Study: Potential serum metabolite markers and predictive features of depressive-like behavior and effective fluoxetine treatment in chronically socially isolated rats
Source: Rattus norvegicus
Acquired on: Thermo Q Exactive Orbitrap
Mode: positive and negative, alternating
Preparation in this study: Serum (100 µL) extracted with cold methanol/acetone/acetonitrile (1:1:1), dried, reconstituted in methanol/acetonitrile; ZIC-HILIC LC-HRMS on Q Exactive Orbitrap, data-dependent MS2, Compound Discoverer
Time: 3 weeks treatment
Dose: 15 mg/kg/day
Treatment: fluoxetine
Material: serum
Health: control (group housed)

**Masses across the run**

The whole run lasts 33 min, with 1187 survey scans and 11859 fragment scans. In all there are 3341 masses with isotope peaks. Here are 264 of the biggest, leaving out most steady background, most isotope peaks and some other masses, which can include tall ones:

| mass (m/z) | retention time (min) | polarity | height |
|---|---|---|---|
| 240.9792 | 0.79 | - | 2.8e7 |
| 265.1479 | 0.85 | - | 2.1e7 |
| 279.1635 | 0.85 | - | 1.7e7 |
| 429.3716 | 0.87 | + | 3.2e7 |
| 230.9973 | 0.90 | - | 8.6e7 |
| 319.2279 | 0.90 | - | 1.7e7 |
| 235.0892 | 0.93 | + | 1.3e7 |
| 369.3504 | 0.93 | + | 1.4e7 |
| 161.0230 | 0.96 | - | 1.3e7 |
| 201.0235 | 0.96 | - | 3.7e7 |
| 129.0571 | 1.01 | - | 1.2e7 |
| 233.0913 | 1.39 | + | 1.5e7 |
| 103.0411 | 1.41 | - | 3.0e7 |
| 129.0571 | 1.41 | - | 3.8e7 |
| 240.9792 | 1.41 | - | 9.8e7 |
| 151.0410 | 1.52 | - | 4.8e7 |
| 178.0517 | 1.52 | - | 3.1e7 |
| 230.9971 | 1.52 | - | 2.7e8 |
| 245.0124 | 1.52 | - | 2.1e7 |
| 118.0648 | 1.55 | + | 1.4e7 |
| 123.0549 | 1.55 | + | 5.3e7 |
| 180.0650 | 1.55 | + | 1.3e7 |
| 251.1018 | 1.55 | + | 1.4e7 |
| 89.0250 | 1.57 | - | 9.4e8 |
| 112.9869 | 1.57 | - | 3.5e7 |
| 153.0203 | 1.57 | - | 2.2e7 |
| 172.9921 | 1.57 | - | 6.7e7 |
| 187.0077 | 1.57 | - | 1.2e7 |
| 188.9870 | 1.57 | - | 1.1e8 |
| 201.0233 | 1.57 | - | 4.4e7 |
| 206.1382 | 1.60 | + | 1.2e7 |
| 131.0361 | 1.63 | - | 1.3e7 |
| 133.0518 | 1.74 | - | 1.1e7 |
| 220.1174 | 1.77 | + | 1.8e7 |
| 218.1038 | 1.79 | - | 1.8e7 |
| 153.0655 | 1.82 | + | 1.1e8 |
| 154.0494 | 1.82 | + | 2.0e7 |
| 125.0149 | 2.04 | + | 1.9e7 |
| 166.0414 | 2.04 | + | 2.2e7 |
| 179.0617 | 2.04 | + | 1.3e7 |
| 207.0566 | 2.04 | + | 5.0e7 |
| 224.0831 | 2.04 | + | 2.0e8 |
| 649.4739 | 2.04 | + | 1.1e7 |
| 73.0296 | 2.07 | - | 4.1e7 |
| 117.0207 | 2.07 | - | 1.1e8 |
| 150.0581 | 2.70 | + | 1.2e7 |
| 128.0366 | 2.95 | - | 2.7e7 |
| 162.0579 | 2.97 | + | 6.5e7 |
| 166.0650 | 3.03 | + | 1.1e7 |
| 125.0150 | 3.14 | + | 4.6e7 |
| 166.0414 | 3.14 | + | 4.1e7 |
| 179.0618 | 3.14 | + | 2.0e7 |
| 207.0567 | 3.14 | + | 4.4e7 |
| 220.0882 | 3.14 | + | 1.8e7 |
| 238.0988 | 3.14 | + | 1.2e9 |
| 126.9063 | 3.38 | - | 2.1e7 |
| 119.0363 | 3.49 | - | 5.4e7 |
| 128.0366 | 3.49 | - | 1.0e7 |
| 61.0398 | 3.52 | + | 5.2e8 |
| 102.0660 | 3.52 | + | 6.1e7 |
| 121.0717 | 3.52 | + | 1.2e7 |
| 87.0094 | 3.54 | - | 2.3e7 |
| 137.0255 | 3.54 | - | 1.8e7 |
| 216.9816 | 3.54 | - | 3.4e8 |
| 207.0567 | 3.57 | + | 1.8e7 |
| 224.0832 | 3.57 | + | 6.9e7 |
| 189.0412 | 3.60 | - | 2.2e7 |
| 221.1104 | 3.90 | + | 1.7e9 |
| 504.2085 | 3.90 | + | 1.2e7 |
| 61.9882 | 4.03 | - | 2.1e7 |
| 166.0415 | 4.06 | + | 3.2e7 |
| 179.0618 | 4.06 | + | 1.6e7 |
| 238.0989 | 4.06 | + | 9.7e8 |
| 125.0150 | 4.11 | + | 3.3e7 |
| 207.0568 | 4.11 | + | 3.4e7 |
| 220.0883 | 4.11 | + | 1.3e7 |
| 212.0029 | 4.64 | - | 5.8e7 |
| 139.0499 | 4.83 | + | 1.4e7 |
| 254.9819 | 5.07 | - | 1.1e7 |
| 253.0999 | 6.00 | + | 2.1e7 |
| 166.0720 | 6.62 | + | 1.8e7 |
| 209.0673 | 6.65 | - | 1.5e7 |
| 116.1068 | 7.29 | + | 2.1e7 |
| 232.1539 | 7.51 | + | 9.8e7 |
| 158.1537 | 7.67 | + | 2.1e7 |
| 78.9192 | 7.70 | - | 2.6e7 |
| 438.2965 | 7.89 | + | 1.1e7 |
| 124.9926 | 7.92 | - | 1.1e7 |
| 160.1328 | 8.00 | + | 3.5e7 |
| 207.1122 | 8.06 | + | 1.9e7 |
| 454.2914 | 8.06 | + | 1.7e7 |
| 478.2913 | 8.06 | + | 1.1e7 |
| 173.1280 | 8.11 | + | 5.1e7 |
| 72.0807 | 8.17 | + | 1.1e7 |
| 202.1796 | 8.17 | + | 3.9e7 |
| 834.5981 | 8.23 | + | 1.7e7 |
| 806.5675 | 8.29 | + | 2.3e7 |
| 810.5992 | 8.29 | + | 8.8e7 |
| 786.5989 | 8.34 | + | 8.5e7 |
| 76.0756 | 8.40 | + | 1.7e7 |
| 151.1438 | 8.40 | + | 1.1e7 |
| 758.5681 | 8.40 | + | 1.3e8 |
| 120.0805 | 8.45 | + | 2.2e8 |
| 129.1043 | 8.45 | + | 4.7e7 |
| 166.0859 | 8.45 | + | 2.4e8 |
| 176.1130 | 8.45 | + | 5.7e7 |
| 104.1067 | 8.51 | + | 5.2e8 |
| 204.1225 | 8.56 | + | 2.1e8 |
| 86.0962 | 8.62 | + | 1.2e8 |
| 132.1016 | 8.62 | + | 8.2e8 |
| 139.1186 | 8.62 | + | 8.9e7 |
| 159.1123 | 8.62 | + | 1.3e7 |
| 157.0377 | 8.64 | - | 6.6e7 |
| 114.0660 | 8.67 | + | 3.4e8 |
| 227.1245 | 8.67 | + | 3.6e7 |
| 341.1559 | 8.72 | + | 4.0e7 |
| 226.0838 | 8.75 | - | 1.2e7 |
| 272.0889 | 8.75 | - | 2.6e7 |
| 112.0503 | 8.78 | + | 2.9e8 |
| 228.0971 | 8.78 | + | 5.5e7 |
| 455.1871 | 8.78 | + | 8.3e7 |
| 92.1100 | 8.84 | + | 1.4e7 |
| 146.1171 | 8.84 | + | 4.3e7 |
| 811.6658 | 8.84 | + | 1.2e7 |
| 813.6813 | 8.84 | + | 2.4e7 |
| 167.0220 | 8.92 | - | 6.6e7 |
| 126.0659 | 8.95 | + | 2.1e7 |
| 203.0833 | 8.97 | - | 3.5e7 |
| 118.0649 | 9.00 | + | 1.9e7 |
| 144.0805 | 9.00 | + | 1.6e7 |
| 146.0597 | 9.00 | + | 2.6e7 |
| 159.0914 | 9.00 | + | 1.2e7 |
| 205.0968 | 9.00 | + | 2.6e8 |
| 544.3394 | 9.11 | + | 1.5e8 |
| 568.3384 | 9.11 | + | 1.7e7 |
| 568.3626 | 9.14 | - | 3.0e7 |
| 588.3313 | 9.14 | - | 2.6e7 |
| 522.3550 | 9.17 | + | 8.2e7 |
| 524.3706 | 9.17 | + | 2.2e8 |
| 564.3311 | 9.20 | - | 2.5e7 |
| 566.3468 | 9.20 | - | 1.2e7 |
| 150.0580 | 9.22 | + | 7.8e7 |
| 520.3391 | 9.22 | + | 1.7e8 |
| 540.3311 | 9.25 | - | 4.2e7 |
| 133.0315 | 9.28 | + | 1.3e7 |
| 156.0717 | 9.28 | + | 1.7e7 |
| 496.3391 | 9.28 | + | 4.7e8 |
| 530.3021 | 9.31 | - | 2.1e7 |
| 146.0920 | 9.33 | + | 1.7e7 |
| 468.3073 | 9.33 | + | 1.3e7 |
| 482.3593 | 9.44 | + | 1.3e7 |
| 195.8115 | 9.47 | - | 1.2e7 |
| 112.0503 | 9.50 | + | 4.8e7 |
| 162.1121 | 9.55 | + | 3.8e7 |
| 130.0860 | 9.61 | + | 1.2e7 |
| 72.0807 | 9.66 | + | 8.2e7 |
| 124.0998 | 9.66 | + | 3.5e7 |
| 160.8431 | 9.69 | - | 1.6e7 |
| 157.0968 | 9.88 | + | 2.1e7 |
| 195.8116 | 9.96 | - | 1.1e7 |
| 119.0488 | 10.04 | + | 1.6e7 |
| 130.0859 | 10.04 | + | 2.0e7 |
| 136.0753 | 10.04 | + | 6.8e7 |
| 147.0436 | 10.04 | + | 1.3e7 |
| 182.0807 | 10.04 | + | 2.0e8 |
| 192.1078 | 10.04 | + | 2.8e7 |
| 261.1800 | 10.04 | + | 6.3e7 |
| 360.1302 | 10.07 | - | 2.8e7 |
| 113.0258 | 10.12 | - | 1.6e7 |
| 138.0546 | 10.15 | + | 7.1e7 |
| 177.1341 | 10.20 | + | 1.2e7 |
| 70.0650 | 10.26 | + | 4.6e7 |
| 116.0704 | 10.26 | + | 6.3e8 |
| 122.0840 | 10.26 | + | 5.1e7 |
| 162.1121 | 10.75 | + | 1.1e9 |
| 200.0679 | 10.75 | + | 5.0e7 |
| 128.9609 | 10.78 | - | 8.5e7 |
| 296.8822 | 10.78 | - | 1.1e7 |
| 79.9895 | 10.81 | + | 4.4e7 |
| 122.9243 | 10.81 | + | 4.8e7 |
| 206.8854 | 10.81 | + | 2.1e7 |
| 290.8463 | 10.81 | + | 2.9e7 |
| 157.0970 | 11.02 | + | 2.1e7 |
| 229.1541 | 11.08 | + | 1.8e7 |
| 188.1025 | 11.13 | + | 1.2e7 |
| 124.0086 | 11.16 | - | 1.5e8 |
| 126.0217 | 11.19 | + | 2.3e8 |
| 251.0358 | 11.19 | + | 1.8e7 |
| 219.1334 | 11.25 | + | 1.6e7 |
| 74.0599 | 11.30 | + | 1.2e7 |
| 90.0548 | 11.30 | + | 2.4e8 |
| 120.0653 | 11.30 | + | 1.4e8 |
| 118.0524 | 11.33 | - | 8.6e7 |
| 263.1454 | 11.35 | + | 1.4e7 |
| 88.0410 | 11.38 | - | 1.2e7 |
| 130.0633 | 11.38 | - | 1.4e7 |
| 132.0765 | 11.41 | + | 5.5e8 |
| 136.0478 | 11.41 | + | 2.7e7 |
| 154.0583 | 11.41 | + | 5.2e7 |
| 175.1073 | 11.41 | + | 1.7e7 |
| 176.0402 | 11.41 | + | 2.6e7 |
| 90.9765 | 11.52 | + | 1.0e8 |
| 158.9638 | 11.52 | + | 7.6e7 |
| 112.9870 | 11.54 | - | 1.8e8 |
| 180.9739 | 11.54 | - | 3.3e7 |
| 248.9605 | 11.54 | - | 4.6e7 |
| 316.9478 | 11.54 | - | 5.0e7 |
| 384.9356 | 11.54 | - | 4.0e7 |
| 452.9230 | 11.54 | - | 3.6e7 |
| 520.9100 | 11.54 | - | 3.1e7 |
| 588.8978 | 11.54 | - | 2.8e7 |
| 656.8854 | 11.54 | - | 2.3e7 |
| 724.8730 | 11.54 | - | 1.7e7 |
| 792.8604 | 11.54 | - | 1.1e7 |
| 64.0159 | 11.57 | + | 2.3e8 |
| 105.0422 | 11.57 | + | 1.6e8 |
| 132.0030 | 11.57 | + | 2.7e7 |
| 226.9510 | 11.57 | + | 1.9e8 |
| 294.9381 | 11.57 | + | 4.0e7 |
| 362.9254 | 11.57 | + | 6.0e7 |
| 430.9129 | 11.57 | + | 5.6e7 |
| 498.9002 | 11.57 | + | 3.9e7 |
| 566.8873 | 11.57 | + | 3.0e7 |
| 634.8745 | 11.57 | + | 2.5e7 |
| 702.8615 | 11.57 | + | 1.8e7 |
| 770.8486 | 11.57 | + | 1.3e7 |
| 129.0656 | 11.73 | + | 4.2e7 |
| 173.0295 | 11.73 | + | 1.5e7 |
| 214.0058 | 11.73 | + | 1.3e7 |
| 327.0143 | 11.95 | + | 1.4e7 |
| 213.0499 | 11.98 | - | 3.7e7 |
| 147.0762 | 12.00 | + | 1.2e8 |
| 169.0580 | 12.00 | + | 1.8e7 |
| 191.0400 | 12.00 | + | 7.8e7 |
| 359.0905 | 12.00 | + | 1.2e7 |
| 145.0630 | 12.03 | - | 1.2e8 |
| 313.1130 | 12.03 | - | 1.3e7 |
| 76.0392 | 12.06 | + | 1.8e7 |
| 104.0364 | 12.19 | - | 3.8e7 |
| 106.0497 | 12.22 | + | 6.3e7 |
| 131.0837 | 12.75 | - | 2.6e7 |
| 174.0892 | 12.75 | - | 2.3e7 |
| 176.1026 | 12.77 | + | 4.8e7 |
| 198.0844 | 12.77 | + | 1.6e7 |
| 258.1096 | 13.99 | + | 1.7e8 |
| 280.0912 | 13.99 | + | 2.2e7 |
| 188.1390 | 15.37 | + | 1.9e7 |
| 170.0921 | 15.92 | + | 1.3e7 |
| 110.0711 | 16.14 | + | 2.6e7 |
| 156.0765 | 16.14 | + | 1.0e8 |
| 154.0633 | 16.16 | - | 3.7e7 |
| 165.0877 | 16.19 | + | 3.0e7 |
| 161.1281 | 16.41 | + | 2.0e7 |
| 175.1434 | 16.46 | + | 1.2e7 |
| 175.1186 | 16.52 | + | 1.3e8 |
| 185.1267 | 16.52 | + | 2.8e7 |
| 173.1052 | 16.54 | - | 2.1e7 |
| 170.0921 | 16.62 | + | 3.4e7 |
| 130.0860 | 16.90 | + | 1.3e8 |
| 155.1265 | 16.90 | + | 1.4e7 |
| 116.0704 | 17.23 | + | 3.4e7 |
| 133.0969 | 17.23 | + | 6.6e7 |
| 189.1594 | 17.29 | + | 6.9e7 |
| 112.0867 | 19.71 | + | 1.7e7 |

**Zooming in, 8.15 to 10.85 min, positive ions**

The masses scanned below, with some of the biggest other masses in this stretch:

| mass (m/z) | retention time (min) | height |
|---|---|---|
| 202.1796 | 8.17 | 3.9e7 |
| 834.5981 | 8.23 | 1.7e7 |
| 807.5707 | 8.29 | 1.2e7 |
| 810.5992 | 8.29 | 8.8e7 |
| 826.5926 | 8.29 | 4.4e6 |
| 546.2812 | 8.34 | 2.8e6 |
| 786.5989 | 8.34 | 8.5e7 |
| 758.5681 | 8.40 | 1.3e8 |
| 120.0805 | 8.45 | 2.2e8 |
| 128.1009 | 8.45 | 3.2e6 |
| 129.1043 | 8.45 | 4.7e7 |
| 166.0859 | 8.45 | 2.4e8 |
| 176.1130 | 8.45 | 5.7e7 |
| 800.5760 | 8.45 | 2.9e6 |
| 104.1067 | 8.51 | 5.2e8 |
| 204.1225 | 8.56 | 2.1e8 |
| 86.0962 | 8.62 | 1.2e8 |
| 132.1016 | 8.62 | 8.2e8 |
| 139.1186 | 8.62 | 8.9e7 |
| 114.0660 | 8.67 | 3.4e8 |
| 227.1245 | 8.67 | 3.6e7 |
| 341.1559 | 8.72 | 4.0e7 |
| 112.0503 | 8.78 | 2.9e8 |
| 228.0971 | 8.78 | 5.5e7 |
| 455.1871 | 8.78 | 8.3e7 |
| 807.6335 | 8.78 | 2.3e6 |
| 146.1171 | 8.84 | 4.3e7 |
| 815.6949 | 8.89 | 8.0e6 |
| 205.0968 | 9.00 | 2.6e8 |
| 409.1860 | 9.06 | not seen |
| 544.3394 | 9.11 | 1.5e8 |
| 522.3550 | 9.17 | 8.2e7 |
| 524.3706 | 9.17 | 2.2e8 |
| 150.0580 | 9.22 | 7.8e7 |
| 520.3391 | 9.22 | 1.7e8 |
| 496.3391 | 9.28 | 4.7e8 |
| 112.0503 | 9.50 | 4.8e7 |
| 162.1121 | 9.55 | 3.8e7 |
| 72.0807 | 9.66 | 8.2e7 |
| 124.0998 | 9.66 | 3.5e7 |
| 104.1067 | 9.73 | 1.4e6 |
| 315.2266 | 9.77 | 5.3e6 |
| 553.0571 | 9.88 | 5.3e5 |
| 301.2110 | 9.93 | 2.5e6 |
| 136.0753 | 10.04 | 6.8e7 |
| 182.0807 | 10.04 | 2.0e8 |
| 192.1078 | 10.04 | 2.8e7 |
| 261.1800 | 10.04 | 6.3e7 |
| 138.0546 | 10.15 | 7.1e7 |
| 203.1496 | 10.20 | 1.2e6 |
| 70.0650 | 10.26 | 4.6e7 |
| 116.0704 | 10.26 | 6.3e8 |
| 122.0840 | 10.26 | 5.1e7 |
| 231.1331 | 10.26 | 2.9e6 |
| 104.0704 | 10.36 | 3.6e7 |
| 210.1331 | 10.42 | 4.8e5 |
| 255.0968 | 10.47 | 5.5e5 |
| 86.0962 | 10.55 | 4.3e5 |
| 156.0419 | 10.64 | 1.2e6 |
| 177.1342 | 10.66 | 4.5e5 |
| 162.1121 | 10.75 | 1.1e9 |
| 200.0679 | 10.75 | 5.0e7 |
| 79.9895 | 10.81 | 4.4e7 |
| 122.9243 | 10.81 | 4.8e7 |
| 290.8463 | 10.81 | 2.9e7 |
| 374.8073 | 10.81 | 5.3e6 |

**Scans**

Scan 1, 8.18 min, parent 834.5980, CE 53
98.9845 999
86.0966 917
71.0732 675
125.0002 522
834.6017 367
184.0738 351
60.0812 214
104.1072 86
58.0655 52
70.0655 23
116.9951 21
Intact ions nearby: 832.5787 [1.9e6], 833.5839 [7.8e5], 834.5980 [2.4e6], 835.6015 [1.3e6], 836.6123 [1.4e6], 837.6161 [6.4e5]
Lipid PC 40:6 (C48H84NO8P, [M+H]+); chains and positions are not fixed.
Peak assignments:
m/z 58.0655 C3H8N+
m/z 60.0812 C3H10N+
m/z 86.0966 C5H12N+
m/z 98.9845 H4O4P+
m/z 104.1072 C5H14NO+
m/z 125.0002 C2H6O4P+
m/z 184.0738 C5H15NO4P+
m/z 834.6017 C48H85NO8P+ precursor

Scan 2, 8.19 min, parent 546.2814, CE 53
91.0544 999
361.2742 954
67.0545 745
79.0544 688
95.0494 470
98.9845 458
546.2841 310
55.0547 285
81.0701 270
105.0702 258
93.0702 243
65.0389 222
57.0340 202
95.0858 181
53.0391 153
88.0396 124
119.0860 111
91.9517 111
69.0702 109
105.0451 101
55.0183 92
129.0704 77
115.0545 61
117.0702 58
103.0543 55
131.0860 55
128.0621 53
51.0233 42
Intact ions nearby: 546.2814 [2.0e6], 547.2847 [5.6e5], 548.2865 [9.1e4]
C26H45NO9P+; most likely C26H44NO9P as [M+H]+. No structure assigned. Likely class: Glycerophospholipids.
Peak assignments:
m/z 51.0233 C4H3+
m/z 53.0391 C4H5+
m/z 55.0183 C3H3O+
m/z 55.0547 C4H7+
m/z 57.0340 C3H5O+
m/z 65.0389 C5H5+
m/z 67.0545 C5H7+
m/z 69.0702 C5H9+
m/z 79.0544 C6H7+
m/z 81.0701 C6H9+
m/z 88.0396 C3H6NO2+
m/z 91.0544 C7H7+
m/z 93.0702 C7H9+
m/z 95.0494 C6H7O+
m/z 95.0858 C7H11+
m/z 98.9845 H4O4P+
m/z 103.0543 C8H7+
m/z 105.0702 C8H9+
m/z 115.0545 C9H7+
m/z 117.0702 C9H9+
m/z 119.0860 C9H11+
m/z 129.0704 C10H9+
m/z 131.0860 C10H11+
m/z 361.2742 C23H37O3+ (loss of C3H8NO6P)
m/z 546.2841 C26H45NO9P+ precursor

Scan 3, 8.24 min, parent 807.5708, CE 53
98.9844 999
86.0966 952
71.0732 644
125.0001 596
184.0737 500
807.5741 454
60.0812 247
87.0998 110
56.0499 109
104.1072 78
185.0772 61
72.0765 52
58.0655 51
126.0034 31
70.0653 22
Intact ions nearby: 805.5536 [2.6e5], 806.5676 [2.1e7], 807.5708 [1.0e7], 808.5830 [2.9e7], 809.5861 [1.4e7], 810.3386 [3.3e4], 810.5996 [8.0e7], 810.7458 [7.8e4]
Likely the lipid PC 38:6 (C46H80NO8P, [M+H]+). The selected precursor is its M+1 isotope peak.

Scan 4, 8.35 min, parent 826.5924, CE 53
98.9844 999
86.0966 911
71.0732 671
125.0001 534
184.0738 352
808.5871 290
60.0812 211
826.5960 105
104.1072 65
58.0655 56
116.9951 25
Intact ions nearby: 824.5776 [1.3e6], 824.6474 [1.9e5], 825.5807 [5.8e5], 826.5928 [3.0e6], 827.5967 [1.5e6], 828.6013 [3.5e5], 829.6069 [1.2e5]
Tentatively the lipid PC 38:4;O (C46H84NO9P, [M+H]+).
Peak assignments:
m/z 58.0655 C3H8N+
m/z 60.0812 C3H10N+
m/z 86.0966 C5H12N+
m/z 98.9844 H4O4P+
m/z 104.1072 C5H14NO+
m/z 125.0001 C2H6O4P+
m/z 184.0738 C5H15NO4P+
m/z 808.5871 C46H83NO8P+ (loss of H2O)
m/z 826.5960 C46H85NO9P+ precursor

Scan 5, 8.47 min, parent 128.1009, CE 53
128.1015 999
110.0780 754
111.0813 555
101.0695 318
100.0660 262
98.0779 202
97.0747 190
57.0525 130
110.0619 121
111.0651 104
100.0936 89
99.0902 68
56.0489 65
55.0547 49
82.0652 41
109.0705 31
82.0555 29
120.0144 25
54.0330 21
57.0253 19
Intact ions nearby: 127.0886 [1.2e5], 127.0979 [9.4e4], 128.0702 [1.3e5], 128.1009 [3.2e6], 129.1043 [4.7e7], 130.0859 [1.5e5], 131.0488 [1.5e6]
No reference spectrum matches. Formula: undetermined.

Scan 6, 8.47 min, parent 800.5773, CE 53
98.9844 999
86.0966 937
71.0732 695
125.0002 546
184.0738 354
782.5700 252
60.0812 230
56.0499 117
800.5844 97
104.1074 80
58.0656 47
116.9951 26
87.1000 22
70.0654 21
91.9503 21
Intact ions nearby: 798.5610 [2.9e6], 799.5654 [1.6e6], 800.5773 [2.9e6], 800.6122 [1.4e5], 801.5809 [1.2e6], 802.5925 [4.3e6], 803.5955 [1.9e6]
Best ion formula, uncertain: C44H83NO9P+. Likely class: Glycerophospholipids.
Peak assignments:
m/z 56.0499 C3H6N+
m/z 58.0656 C3H8N+
m/z 60.0812 C3H10N+
m/z 86.0966 C5H12N+
m/z 98.9844 H4O4P+
m/z 104.1074 C5H14NO+
m/z 125.0002 C2H6O4P+
m/z 184.0738 C5H15NO4P+
m/z 782.5700 C44H81NO8P+ (loss of H2O)
m/z 800.5844 C44H83NO9P+ precursor

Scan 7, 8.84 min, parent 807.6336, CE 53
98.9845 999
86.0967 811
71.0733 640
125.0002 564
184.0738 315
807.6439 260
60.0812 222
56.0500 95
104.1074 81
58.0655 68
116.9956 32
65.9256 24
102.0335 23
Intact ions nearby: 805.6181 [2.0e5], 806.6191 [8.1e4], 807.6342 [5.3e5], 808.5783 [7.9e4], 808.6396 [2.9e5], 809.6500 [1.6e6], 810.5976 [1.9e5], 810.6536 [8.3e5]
Best ion formula, uncertain: C45H89N2NaO6P+. Another ion of the same compound would help confirm this.
Peak assignments:
m/z 56.0500 C3H6N+
m/z 58.0655 C3H8N+
m/z 60.0812 C3H10N+
m/z 86.0967 C5H12N+
m/z 104.1074 C5H14NO+
m/z 807.6439 C45H89N2NaO6P+ precursor

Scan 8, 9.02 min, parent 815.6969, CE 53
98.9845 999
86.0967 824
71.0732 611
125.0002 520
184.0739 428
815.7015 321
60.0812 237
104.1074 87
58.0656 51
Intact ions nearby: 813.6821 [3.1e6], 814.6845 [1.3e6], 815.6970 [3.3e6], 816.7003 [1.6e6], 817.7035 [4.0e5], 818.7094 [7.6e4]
Likely the lipid SM 42:1;O2 (C47H95N2O6P, [M+H]+).
Peak assignments:
m/z 58.0656 C3H8N+
m/z 60.0812 C3H10N+
m/z 86.0967 C5H12N+
m/z 98.9845 H4O4P+
m/z 104.1074 C5H14NO+
m/z 125.0002 C2H6O4P+
m/z 184.0739 C5H15NO4P+
m/z 815.7015 C47H96N2O6P+ precursor

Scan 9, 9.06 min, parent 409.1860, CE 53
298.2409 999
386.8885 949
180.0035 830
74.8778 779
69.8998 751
Ion formula C22H25N4O4+; adduct and structure open. This scan alone may not settle the call. Much of the strong signal is not assigned to this ion.

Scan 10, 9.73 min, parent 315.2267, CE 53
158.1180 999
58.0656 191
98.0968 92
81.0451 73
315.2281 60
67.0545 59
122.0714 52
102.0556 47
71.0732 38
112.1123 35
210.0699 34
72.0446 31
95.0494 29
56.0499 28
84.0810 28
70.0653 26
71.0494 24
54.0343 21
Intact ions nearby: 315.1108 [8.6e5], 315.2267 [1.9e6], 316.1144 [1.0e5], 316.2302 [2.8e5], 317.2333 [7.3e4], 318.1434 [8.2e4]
The ion at 158.1180 would be the monomer if this is a proton-bound dimer. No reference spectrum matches. Candidate ion formulas, none certain: C16H31N2O4+, score 0.49.

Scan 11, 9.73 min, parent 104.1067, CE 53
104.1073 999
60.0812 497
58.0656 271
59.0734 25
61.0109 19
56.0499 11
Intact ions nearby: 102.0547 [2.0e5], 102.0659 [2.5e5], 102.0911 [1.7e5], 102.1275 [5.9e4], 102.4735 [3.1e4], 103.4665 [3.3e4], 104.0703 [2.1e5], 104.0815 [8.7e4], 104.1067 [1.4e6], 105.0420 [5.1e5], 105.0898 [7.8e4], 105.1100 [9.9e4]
[M]+ of C5H14NO; a weak lead is Choline, C[N+](C)(C)CCO or something close to it. Likely class: Organonitrogen compounds.
Peak assignments:
m/z 58.0656 C3H8N+ (loss of C2H6O)
m/z 60.0812 C3H10N+ (loss of C2H4O)
m/z 104.1073 C5H14NO+ precursor
Structure candidates for C5H14NO [M]+, most likely first:
47% Choline, C[N+](C)(C)CCO
53% other

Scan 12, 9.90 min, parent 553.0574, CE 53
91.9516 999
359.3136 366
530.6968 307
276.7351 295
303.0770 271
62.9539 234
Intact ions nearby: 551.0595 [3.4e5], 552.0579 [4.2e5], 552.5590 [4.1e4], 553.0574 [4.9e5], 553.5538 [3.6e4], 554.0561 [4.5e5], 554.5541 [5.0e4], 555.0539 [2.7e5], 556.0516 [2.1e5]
Likely inorganic or metal-containing ion.

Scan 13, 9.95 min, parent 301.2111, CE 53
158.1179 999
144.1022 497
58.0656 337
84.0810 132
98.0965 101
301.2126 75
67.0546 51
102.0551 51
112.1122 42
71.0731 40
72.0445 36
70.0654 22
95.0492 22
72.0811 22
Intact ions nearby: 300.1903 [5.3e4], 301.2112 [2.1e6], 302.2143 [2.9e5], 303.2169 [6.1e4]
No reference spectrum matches. Candidate ion formulas, none certain: C15H29N2O4+, score 0.88. Top candidate: [M+H]+ of C15H28N2O4. Under C15H29N2O4+: peaks explained: 158.1179 C8H16NO2+, 144.1022 C7H14NO2+, 112.1122 C7H14N+, 102.0551 C4H8NO2+, 98.0965 C6H12N+, 84.0810 C5H10N+, 67.0546 C5H7+, 58.0656 C3H8N+.

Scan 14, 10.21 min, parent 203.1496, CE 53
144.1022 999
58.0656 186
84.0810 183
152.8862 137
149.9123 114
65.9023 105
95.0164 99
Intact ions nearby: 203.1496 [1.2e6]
Best ion formula, uncertain: C8H19N4O2+. Likely class: Carboxylic acids and derivatives.
Peak assignments:
m/z 58.0656 C3H8N+ (loss of C5H11N3O2)
m/z 84.0810 C5H10N+ (loss of C3H9N3O2)
m/z 144.1022 C7H14NO2+ (loss of CH5N3)

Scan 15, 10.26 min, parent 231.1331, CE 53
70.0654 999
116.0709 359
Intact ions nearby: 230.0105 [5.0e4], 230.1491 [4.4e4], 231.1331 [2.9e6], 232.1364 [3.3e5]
Ion formula C10H19N2O4+; adduct and structure open. Likely class: Carboxylic acids and derivatives.
Peak assignments:
m/z 70.0654 C4H8N+ (loss of C6H11NO4)
m/z 116.0709 C5H10NO2+ (loss of C5H9NO2)

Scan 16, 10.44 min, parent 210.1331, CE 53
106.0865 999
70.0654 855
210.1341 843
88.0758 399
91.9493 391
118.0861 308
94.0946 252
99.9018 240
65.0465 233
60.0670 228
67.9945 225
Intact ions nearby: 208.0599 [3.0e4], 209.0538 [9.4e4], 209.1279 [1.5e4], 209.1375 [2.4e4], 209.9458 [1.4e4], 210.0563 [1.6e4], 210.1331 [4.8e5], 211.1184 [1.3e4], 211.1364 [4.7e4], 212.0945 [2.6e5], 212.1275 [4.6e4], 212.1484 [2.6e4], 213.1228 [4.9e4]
Likely bis-tris, OCCN(CCO)C(CO)(CO)CO (C8H19NO5, [M+H]+).
Peak assignments:
m/z 70.0654 C4H8N+
m/z 88.0758 C4H10NO+ (loss of C4H10O4)
m/z 106.0865 C4H12NO2+ (piece *N(CCO)CCO)
m/z 118.0861 C5H12NO2+ (loss of C3H8O3)
m/z 210.1341 C8H20NO5+ precursor
Structure candidates for C8H19NO5 [M+H]+, most likely first:
71% bis-tris, OCCN(CCO)C(CO)(CO)CO
29% other

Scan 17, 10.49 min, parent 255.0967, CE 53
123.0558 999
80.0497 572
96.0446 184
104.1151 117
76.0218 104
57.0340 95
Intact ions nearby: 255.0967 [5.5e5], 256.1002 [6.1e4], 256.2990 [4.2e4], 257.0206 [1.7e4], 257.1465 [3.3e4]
C11H15N2O5+; most likely C11H15N2O5 as [M]+. No structure assigned.
Peak assignments:
m/z 57.0340 C3H5O+ (loss of C8H10N2O4)
m/z 80.0497 C5H6N+ (loss of C6H9NO5)
m/z 96.0446 C5H6NO+ (loss of C6H9NO4)
m/z 123.0558 C6H7N2O+ (loss of C5H8O4)
Structure candidates for C11H15N2O5 [M]+, most likely first:
25% Nicotinamide riboside, NC(=O)c1ccc[n+](C2OC(CO)C(O)C2O)c1
75% other

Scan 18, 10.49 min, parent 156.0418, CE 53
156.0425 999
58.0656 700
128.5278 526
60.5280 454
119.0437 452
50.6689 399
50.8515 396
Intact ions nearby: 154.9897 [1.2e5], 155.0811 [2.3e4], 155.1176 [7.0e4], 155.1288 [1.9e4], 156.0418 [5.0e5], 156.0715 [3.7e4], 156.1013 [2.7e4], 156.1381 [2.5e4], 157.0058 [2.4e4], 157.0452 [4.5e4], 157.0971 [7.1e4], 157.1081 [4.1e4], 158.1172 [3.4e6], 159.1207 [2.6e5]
Ion formula C5H11KNO2+; adduct and structure open. This scan alone may not settle the call. Much of the strong signal is not assigned to this ion.

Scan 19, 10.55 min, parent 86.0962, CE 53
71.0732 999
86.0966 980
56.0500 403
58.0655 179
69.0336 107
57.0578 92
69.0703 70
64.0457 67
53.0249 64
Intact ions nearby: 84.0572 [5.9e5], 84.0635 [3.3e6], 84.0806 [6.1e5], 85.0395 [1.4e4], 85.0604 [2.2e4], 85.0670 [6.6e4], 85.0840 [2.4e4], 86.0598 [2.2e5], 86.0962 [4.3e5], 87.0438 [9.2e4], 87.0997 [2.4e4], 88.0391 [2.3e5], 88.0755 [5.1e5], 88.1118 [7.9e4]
Ion formula C5H12N+; adduct and structure open. This scan alone may not settle the call.
Peak assignments:
m/z 56.0500 C3H6N+ (loss of C2H6)
m/z 58.0655 C3H8N+ (loss of C2H4)
m/z 69.0703 C5H9+ (loss of NH3)
m/z 86.0966 C5H12N+ precursor

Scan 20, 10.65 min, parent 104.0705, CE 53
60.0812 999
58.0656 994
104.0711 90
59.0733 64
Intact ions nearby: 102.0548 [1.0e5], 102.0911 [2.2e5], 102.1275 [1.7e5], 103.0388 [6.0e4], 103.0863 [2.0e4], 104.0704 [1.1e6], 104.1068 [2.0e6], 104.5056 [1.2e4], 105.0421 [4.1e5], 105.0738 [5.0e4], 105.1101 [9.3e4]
C4H10NO2+; most likely C4H9NO2 as [M+H]+. No structure assigned. The spectrum may be mixed.
Peak assignments:
m/z 58.0656 C3H8N+ (loss of CH2O2)
m/z 60.0812 C3H10N+ (loss of CO2)
m/z 104.0711 C4H10NO2+ precursor

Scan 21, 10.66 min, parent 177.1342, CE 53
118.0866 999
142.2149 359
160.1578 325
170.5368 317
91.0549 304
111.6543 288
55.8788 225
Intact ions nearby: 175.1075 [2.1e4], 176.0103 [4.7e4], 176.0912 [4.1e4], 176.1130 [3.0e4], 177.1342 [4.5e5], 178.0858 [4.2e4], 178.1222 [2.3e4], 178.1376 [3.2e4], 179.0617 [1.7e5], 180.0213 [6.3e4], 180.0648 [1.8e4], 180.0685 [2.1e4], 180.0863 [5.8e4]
Best ion formula, uncertain: C6H17N4O2+. Much of the strong signal is not assigned to this ion.

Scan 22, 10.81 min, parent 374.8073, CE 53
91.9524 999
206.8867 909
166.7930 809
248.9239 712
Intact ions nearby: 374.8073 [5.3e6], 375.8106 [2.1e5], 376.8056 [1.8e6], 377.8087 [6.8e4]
Likely inorganic or metal-containing ion.

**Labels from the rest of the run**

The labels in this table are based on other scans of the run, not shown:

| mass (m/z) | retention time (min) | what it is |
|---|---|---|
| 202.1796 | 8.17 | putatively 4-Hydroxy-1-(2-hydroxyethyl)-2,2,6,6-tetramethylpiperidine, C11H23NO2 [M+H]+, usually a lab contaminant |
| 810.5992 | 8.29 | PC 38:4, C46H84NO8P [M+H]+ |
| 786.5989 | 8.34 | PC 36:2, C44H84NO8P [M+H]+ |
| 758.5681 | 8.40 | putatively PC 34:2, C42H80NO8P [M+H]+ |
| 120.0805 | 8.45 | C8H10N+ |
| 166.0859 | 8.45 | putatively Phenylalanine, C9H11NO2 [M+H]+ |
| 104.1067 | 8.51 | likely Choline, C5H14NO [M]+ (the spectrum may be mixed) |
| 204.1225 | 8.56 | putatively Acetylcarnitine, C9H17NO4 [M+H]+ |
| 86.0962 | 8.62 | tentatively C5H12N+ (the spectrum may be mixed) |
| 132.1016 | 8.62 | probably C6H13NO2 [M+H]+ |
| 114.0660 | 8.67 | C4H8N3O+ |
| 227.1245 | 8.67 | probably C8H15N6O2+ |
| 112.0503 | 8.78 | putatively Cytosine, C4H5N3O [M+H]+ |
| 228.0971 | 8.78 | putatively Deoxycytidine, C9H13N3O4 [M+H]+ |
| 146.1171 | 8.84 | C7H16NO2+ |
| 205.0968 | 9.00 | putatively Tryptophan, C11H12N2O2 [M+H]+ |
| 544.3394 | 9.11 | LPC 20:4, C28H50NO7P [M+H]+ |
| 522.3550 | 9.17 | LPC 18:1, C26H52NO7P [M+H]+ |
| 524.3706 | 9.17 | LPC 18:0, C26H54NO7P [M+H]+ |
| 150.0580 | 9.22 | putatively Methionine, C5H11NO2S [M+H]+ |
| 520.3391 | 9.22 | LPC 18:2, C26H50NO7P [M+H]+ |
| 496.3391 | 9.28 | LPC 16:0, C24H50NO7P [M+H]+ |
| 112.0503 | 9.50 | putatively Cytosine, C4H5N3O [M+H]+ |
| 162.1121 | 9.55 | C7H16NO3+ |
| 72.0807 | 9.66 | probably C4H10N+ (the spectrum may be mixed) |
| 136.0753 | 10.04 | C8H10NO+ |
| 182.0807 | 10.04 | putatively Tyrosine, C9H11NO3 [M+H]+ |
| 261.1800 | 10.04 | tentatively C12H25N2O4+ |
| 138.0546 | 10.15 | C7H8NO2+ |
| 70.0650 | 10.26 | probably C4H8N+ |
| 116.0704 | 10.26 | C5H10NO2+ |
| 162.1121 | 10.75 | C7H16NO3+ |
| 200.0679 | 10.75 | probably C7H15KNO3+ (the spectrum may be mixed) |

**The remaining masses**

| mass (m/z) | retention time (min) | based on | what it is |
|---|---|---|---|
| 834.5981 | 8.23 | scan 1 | PC 40:6, C48H84NO8P [M+H]+ |
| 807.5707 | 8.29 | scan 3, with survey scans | probably an isotope peak of 806.5675 |
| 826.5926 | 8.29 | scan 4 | tentatively PC 38:4;O, C46H84NO9P [M+H]+ |
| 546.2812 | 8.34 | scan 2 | probably C26H44NO9P [M+H]+ |
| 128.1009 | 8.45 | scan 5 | unknown |
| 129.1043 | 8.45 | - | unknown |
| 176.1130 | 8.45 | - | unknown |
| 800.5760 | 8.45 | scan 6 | tentatively C44H83NO9P+ |
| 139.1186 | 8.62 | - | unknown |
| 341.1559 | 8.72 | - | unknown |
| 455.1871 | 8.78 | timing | probably [2M+H]+ of the molecule that gives 228.0971 (putatively Deoxycytidine) |
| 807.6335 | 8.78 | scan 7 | tentatively C45H89N2NaO6P+ |
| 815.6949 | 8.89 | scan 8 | likely SM 42:1;O2, C47H95N2O6P [M+H]+ |
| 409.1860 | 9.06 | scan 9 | probably C22H25N4O4+ (the spectrum may be mixed) (not in the survey scan, so doubtful) |
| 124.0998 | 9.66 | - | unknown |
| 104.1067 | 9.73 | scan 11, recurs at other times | tentatively Choline or an isomer, C5H14NO [M]+ (perhaps background, or a peak's tail) |
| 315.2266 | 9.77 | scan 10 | unknown |
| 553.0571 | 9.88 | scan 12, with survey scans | probably an isotope peak of 551.0596 |
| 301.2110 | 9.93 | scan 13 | unknown |
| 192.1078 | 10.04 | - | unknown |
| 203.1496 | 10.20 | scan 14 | tentatively C8H19N4O2+ |
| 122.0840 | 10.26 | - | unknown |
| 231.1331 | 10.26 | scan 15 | C10H19N2O4+ |
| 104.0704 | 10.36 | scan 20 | probably C4H9NO2 [M+H]+ (the spectrum may be mixed) |
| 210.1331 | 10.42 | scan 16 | likely bis-tris, C8H19NO5 [M+H]+, usually a lab contaminant |
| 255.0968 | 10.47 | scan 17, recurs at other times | probably C11H15N2O5 [M]+ (perhaps background, or a peak's tail) |
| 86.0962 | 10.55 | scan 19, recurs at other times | probably C5H12N+ (perhaps background, or a peak's tail) |
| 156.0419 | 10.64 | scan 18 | probably C5H11KNO2+ (the spectrum may be mixed) |
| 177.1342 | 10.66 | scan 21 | tentatively C6H17N4O2+ (the spectrum may be mixed) |
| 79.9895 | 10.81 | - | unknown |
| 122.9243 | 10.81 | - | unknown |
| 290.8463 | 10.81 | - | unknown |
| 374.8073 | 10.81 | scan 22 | probably an inorganic or metal-containing ion |

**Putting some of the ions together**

- At 8.78 min, 2 masses probably come from one molecule, putatively Deoxycytidine (C9H13N3O4): 228.0971 [M+H]+ and 455.1871 [2M+H]+.